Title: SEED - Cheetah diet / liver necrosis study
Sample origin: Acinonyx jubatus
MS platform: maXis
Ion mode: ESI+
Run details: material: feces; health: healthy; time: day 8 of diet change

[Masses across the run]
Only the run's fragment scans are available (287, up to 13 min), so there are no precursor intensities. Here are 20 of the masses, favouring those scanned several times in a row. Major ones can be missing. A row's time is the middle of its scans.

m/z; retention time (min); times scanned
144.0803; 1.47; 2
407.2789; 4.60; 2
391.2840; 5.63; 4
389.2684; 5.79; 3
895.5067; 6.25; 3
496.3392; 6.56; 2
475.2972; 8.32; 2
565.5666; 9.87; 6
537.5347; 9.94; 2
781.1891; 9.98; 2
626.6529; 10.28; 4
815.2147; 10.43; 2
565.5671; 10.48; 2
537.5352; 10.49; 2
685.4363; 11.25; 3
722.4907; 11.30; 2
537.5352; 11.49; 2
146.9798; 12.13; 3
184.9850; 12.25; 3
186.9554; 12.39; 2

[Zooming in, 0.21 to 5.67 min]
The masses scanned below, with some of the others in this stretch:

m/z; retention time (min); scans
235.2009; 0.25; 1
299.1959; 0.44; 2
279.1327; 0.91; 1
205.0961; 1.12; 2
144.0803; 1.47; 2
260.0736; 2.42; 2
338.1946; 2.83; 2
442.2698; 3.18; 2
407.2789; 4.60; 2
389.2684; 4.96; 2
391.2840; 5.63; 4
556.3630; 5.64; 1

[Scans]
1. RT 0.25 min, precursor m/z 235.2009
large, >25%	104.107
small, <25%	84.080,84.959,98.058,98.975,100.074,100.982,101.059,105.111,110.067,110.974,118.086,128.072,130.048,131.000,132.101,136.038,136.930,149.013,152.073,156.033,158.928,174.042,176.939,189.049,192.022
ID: Small ions: 118.086 C5H12NO2+, 104.107 C5H14NO+. Often a marker: 104.107 (choline); isomers are possible. Ranked ion formulas (unconfirmed): C11H27N2O3+ 0.19.

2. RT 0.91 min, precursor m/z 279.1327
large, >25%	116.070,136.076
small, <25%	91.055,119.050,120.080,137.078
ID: [M+H]+ of C14H18N2O4; probably tyrosyl-proline, NC(Cc1ccc(O)cc1)C(=O)N1CCCC1C(=O)O or a near isomer. Class: Carboxylic acids and derivatives.
Peak formulas, by exact mass: 136.076 C8H10NO+ | 120.080 C8H10N+ | 116.070 C5H10NO2+

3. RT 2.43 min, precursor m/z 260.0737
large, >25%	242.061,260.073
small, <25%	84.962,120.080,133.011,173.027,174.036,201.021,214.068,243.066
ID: Ion formula C14H14NO2S+; adduct and structure open. A better scan would help confirm this.

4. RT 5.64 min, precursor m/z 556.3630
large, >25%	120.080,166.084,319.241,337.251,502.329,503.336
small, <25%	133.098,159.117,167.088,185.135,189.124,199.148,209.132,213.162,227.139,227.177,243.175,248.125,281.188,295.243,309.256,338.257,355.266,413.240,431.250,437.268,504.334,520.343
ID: [M+H]+ of C33H49NO6, probably Phe-CA, CC(CCC(=O)NC(Cc1ccccc1)C(=O)O)C1CCC2C3C(O)CC4CC(O)CCC4(C)C3CC(O)C12C. Class: Steroids and steroid derivatives.
Peak formulas, by exact mass: 520.343 C33H46NO4+ | 503.336 C30H47O6+ | 502.329 C33H44NO3+ | 437.268 C28H37O4+ | 337.251 C24H33O+ | 319.241 C24H31+ | 309.256 C23H33+ | 281.188 C20H25O+ | 213.162 C16H21+ | 209.132 C16H17+ | 199.148 C15H19+ | 159.117 C12H15+ | 120.080 C8H10N+ phenylalanine immonium
Possible structures for C33H49NO6 [M+H]+ (probability): Phe-CA, CC(CCC(=O)NC(Cc1ccccc1)C(=O)O)C1CCC2C3C(O)CC4CC(O)CCC4(C)C3CC(O)C12C 79% | other 21%

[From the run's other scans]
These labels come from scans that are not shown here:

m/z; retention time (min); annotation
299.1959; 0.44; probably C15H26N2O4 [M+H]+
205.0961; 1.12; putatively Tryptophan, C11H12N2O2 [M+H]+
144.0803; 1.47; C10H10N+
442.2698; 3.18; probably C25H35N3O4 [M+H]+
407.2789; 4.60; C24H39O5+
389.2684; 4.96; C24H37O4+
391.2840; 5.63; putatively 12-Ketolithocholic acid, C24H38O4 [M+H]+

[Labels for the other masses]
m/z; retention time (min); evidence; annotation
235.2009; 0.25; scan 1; unknown
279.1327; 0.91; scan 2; likely tyrosyl-proline or an isomer, C14H18N2O4 [M+H]+
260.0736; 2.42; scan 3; probably C14H14NO2S+
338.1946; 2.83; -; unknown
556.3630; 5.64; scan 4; likely Phe-CA, C33H49NO6 [M+H]+